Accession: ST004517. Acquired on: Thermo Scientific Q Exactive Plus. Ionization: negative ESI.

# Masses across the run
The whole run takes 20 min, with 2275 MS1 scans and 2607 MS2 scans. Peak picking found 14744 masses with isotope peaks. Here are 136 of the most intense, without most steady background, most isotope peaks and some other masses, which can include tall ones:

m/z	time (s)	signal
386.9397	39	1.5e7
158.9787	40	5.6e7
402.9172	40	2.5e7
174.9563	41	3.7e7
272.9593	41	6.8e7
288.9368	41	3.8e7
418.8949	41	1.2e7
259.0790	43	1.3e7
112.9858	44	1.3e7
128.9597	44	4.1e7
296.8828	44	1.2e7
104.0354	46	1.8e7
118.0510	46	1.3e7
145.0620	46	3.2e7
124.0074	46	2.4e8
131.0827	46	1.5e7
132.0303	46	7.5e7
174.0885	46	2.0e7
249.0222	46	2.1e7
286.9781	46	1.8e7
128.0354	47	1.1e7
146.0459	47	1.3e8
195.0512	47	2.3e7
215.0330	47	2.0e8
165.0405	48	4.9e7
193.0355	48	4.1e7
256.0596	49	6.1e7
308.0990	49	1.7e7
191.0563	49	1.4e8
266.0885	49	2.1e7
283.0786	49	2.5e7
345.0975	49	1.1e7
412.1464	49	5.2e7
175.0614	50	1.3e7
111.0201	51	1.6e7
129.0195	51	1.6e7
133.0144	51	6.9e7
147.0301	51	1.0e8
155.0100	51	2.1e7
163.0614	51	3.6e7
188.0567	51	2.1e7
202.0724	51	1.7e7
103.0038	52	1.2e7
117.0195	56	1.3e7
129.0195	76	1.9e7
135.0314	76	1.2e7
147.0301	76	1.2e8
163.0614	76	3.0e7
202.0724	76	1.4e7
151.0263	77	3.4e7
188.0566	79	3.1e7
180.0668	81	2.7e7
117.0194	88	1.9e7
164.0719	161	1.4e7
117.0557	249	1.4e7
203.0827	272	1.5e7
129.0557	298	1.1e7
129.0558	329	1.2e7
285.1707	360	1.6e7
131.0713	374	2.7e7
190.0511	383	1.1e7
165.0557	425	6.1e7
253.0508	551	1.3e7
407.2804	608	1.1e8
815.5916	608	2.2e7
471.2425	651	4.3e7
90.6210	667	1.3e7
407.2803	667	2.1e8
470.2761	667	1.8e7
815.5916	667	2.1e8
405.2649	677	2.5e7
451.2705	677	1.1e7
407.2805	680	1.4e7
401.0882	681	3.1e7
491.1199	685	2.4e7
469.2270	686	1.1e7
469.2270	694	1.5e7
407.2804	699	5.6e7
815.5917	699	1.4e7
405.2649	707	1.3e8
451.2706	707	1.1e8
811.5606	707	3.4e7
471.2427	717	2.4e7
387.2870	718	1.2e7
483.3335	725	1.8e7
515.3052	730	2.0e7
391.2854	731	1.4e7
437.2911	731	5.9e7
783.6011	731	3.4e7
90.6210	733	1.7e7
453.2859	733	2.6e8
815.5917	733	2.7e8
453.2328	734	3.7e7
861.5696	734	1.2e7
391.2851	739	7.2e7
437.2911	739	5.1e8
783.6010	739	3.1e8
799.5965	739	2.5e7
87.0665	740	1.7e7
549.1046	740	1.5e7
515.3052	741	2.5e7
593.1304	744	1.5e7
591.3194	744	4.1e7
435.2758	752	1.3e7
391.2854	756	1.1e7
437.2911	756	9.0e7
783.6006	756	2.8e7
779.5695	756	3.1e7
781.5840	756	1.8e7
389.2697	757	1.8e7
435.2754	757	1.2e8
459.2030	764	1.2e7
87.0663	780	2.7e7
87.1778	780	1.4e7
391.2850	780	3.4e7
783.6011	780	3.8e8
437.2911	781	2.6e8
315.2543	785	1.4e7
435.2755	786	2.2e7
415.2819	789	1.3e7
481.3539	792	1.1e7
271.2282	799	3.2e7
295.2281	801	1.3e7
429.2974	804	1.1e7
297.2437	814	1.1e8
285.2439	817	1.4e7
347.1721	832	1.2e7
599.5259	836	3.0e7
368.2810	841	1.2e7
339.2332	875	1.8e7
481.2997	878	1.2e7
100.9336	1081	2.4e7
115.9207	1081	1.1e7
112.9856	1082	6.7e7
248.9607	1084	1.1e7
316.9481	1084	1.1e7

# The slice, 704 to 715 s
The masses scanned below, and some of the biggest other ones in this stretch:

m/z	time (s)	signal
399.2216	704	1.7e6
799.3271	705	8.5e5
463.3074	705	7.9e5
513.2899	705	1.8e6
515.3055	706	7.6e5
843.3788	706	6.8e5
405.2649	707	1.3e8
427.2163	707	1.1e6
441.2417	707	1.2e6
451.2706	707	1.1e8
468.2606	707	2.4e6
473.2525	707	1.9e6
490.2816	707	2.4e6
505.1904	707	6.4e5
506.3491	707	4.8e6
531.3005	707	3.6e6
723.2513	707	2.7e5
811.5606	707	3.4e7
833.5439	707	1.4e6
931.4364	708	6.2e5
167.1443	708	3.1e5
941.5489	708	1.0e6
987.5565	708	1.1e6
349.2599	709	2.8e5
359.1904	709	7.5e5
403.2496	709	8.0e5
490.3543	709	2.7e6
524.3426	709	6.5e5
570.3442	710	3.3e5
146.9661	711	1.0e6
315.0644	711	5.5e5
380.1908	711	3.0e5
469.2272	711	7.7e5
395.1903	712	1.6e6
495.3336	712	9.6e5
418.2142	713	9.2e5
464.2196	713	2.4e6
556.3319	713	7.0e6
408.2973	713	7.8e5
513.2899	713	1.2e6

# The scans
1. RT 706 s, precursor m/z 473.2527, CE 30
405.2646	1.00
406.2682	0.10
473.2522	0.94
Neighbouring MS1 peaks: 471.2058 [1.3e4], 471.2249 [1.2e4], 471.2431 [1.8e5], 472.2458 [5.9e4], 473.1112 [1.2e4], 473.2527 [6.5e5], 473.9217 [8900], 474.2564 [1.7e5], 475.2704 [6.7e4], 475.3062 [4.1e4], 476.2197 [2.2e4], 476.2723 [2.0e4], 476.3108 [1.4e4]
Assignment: Composition C25H38NaO7-; not identified further. Another ion of the same compound would help confirm this.
Assigned peaks:
473.2522 = C25H38NaO7- (precursor)
405.2646 = C24H37O5- loss of CHNaO2

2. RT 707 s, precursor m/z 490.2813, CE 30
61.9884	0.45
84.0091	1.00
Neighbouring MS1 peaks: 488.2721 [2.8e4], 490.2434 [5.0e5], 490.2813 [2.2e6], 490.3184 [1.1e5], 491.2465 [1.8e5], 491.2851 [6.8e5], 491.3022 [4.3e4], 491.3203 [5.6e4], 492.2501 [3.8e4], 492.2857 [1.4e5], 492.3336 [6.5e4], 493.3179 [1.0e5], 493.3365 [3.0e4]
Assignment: Level 4: C27H40NO7-.
Assigned peaks:
84.0091 = C3H2NO2-

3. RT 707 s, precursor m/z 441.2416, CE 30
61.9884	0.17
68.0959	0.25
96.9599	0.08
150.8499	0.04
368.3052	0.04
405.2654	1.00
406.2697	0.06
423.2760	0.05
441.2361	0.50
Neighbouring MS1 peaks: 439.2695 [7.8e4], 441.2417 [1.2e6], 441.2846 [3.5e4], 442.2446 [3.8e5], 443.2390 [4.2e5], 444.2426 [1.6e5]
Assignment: Tentative formulas, best first: C24H38ClO5- 0.36. Neutral losses: HCl to 405.2654.

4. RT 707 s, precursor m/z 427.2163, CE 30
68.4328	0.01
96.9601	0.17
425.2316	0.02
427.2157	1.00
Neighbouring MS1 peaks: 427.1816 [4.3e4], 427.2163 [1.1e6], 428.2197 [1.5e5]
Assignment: Ion C22H35O6S-, likely [M-H]- of C22H36O6S; structure open. This scan alone may not settle the call.
Assigned peaks:
427.2157 = C22H35O6S- (precursor)
96.9601 = HO4S-

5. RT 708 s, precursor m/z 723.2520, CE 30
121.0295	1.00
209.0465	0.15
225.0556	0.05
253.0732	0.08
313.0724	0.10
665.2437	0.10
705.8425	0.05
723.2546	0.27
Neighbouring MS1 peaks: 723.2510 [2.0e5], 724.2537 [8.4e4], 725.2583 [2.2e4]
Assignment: Ion C34H43O17-, likely [M-H]- of C34H44O17; structure open.
Assigned peaks:
723.2546 = C34H43O17- (precursor)
665.2437 = C32H41O15- loss of C2H2O2
313.0724 = C17H13O6-
225.0556 = C14H9O3-
209.0465 = C10H9O5-
121.0295 = C7H5O2-

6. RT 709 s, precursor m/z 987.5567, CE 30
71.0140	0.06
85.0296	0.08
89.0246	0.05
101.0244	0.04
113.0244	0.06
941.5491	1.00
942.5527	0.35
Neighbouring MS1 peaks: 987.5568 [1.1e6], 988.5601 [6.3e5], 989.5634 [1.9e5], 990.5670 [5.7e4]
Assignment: Level 3: related to the [M+HCOO]- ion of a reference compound, CC1OC(OC2C(OC3C(OC4CCC5(C)C(CCC6(C)C5CC=C5C7CC(C)(C)CC(O)C7(C)CCC56C)C4(C)C)OC(C(=O)O)C(O)C3O)OC(CO)C(O)C2O)C(O)C(O)C1O, with +CH4 (+16.0313 Da). 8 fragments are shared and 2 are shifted. Ion C50H83O19-, neutral C49H82O17. The formula is firmer than the structure.
Assigned peaks:
941.5491 = C49H81O17- loss of CH2O2
113.0244 = C5H5O3-
101.0244 = C4H5O3-
85.0296 = C4H5O2-

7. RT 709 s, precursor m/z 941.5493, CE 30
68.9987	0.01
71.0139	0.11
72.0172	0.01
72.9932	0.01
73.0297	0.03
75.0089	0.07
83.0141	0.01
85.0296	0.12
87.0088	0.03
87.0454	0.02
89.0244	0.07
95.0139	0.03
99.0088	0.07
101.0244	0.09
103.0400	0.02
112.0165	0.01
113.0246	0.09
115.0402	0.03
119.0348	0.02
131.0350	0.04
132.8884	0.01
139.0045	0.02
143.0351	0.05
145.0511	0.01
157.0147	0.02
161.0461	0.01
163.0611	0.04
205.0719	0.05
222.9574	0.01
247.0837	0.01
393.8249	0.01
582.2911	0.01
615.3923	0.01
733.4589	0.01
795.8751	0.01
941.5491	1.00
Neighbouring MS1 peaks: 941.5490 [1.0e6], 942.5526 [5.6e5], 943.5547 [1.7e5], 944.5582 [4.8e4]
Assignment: Comes out with scan 6, and the two masses fit one molecule, C49H82O17, as [M+HCOO]- there and [M-H]- here. The ion is then C49H81O17-.
Assigned peaks:
941.5491 = C49H81O17- (precursor)
733.4589 = C34H69O16-
205.0719 = C8H13O6-
163.0611 = C6H11O5-
161.0461 = C6H9O5-
157.0147 = C6H5O5-
145.0511 = C6H9O4-
143.0351 = C6H7O4-
131.0350 = C5H7O4-
119.0348 = C4H7O4-
115.0402 = C5H7O3-
113.0246 = C5H5O3-
103.0400 = C4H7O3-
101.0244 = C4H5O3-
99.0088 = C4H3O3-
95.0139 = C5H3O2-
89.0244 = C3H5O3-
87.0454 = C4H7O2-
87.0088 = C3H3O3-
85.0296 = C4H5O2-
83.0141 = C4H3O2-
75.0089 = C2H3O3-
73.0297 = C3H5O2-
72.9932 = C2HO3-
71.0139 = C3H3O2-
68.9987 = C3HO2-

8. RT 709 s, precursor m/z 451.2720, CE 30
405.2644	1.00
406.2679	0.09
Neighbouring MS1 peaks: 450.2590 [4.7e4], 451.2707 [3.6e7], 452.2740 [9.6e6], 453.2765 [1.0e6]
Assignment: Composition C25H39O7-; not identified further. Likely class: Steroids and steroid derivatives.
Assigned peaks:
405.2644 = C24H37O5- loss of CH2O2

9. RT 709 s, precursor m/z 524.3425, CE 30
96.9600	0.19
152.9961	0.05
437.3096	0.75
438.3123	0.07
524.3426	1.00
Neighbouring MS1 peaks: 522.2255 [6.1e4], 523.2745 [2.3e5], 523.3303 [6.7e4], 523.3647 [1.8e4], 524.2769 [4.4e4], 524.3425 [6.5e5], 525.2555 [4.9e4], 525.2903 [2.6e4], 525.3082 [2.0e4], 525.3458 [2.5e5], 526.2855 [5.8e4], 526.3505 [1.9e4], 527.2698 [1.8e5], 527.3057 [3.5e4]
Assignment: Tentative formulas, best first: C29H50NO5S- 0.65. Top candidate: [M-H]- of C29H51NO5S. If C29H50NO5S-: peaks explained: 437.3096 C26H45O3S-, 96.9600 HO4S-.

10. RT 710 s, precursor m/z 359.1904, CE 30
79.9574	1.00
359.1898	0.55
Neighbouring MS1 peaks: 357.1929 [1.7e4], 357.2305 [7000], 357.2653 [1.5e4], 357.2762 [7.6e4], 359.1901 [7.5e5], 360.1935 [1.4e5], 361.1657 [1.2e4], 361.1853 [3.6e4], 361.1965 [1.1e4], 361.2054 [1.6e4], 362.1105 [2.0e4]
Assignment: Ion formula probably C18H31O5S-.
Candidates for C18H32O5S [M-H]-, with the chance of each:
18% 12-sulfooctadeca-9,12-dienoic acid, CCCCCC=C(CC=CCCCCCCCC(=O)O)S(=O)(=O)O
5% 2-sulfooctadeca-9,12-dienoic acid, CCCCCC=CCC=CCCCCCCC(C(=O)O)S(=O)(=O)O
77% other

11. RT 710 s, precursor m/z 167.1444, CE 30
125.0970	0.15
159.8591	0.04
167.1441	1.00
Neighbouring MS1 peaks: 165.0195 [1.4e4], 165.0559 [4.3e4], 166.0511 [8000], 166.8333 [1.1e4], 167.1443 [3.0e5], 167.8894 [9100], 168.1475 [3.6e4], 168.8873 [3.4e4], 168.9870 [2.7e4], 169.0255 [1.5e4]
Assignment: Ion C11H19O-, likely [M-H]- of C11H20O; structure open. This scan alone may not settle the call.
Assigned peaks:
167.1441 = C11H19O- (precursor)
125.0970 = C8H13O- loss of C3H6

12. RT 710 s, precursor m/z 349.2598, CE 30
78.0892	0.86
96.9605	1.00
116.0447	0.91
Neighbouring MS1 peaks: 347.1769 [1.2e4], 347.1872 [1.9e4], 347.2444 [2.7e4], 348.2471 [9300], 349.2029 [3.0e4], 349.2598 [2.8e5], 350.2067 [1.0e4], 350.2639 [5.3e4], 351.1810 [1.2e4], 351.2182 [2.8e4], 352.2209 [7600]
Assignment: Ion formula probably C18H37O6-. Another ion of the same compound would help confirm this.

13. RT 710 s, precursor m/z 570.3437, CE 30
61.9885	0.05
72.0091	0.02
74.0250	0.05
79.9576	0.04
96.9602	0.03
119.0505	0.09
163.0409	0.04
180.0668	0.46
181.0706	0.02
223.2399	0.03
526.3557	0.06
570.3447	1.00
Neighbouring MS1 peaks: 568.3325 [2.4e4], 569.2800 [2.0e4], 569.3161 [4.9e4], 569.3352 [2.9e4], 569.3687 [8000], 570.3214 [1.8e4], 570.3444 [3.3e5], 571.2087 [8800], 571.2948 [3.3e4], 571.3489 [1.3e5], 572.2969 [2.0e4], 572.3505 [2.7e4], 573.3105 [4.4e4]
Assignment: Composition C33H48NO7-; not identified further. Likely class: Steroids and steroid derivatives.
Assigned peaks:
570.3447 = C33H48NO7- (precursor)
180.0668 = C9H10NO3-
163.0409 = C9H7O3-
119.0505 = C8H7O-
74.0250 = C2H4NO2-
72.0091 = C2H2NO2-

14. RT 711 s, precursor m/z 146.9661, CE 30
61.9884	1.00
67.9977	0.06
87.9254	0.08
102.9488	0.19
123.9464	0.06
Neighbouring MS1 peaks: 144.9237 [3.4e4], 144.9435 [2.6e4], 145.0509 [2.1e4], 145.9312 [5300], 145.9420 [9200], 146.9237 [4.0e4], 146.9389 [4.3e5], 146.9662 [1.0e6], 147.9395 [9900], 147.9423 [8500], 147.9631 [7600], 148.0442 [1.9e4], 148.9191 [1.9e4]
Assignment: Likely inorganic or metal-containing ion. This scan alone may not settle the call.

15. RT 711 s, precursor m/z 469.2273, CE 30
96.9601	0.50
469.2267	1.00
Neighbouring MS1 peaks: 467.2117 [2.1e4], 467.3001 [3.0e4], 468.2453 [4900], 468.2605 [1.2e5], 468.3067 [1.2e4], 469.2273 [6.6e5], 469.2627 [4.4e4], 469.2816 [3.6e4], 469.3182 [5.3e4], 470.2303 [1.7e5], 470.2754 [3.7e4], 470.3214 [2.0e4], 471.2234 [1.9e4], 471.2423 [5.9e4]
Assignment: Ion C24H37O7S-, likely [M-H]- of C24H38O7S; structure open. Likely class: Steroids and steroid derivatives.
Assigned peaks:
469.2267 = C24H37O7S- (precursor)
96.9601 = HO4S-

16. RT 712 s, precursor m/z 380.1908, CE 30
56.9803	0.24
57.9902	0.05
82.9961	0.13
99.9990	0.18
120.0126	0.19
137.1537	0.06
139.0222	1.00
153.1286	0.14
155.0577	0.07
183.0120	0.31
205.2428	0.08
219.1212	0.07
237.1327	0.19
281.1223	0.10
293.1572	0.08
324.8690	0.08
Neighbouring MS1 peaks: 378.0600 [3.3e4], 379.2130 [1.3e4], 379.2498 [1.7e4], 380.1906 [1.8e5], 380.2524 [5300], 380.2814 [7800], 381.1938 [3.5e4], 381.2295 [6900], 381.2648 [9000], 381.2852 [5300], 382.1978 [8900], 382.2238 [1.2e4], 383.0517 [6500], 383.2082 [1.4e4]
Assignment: Tentative formulas, best first: C20H30NO4S- 0.80. Top candidate: [M-H]- of C20H31NO4S. If C20H30NO4S-: assigned ions: 293.1572 C17H25O2S-, 281.1223 C15H21O3S-, 237.1327 C14H21OS-, 219.1212 C14H19S-, 183.0120 C8H7O3S-, 153.1286 C10H17O-, 139.0222 C7H7OS-, 120.0126 C3H6NO2S-, 82.9961 C4H3S-, 56.9803 C2HS-.

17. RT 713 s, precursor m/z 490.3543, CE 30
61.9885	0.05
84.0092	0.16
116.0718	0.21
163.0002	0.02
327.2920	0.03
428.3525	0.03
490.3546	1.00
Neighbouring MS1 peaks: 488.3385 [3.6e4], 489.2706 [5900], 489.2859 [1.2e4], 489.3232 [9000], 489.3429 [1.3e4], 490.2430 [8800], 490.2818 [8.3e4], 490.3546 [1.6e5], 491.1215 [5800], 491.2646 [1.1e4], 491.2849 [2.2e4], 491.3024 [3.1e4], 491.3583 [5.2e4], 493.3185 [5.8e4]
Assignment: Composition C29H48NO5-; not identified further. Likely class: Steroids and steroid derivatives.
Assigned peaks:
490.3546 = C29H48NO5- (precursor)
428.3525 = C28H46NO2- loss of CH2O3
116.0718 = C5H10NO2-
84.0092 = C3H2NO2-

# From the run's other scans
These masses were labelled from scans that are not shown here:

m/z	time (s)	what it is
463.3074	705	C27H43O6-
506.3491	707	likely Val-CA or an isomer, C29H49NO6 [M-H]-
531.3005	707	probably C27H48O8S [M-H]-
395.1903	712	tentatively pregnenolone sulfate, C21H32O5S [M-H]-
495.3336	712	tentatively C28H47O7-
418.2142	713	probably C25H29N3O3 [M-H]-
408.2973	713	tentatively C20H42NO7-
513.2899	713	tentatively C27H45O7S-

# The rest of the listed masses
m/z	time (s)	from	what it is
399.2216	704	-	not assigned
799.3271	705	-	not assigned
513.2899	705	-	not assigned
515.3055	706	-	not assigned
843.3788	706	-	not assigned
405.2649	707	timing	probably [M-H]- of the molecule that gives 451.2706 (C24H38O5)
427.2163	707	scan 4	probably C22H36O6S [M-H]-
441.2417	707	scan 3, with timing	probably [M+Cl]- of the molecule that gives 451.2706 (C24H38O5)
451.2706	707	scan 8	C25H39O7-, which with 405.2649, 441.2417, 468.2606 and 473.2525 fits [M+HCOO]- of C24H38O5
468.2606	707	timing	probably [M+NO3]- of the molecule that gives 451.2706 (C24H38O5)
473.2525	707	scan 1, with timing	probably [M-H+HCOONa]- of the molecule that gives 451.2706 (C24H38O5)
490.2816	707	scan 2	C27H40NO7-
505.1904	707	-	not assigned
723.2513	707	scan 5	probably C34H44O17 [M-H]-
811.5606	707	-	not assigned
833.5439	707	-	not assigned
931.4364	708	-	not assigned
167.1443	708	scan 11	probably C11H20O [M-H]-
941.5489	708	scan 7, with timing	probably [M-H]- of the molecule that gives 987.5565 (C49H82O17)
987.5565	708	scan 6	probably C49H82O17 [M+HCOO]-
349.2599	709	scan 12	tentatively C18H37O6-
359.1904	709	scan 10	tentatively C18H31O5S-
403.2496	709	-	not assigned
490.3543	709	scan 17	C29H48NO5-
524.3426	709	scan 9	not assigned
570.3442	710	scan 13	C33H48NO7-
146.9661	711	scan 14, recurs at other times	probably an inorganic or metal-containing ion (perhaps background, or a peak's tail)
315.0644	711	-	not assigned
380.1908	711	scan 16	not assigned
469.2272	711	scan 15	probably C24H38O7S [M-H]-
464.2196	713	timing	probably [M+HCOO]- of the molecule that gives 418.2142 (C25H29N3O3)
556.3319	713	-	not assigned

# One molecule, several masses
- At 707 s, 5 masses probably come from one molecule, C24H38O5: 451.2706 [M+HCOO]-, 405.2649 [M-H]-, 441.2417 [M+Cl]-, 468.2606 [M+NO3]- and 473.2525 [M-H+HCOONa]-.
- At 708 s, 2 masses probably come from one molecule, C49H82O17: 987.5565 [M+HCOO]- and 941.5489 [M-H]-.
- At 713 s, 2 masses probably come from one molecule, C25H29N3O3: 418.2142 [M-H]- and 464.2196 [M+HCOO]-.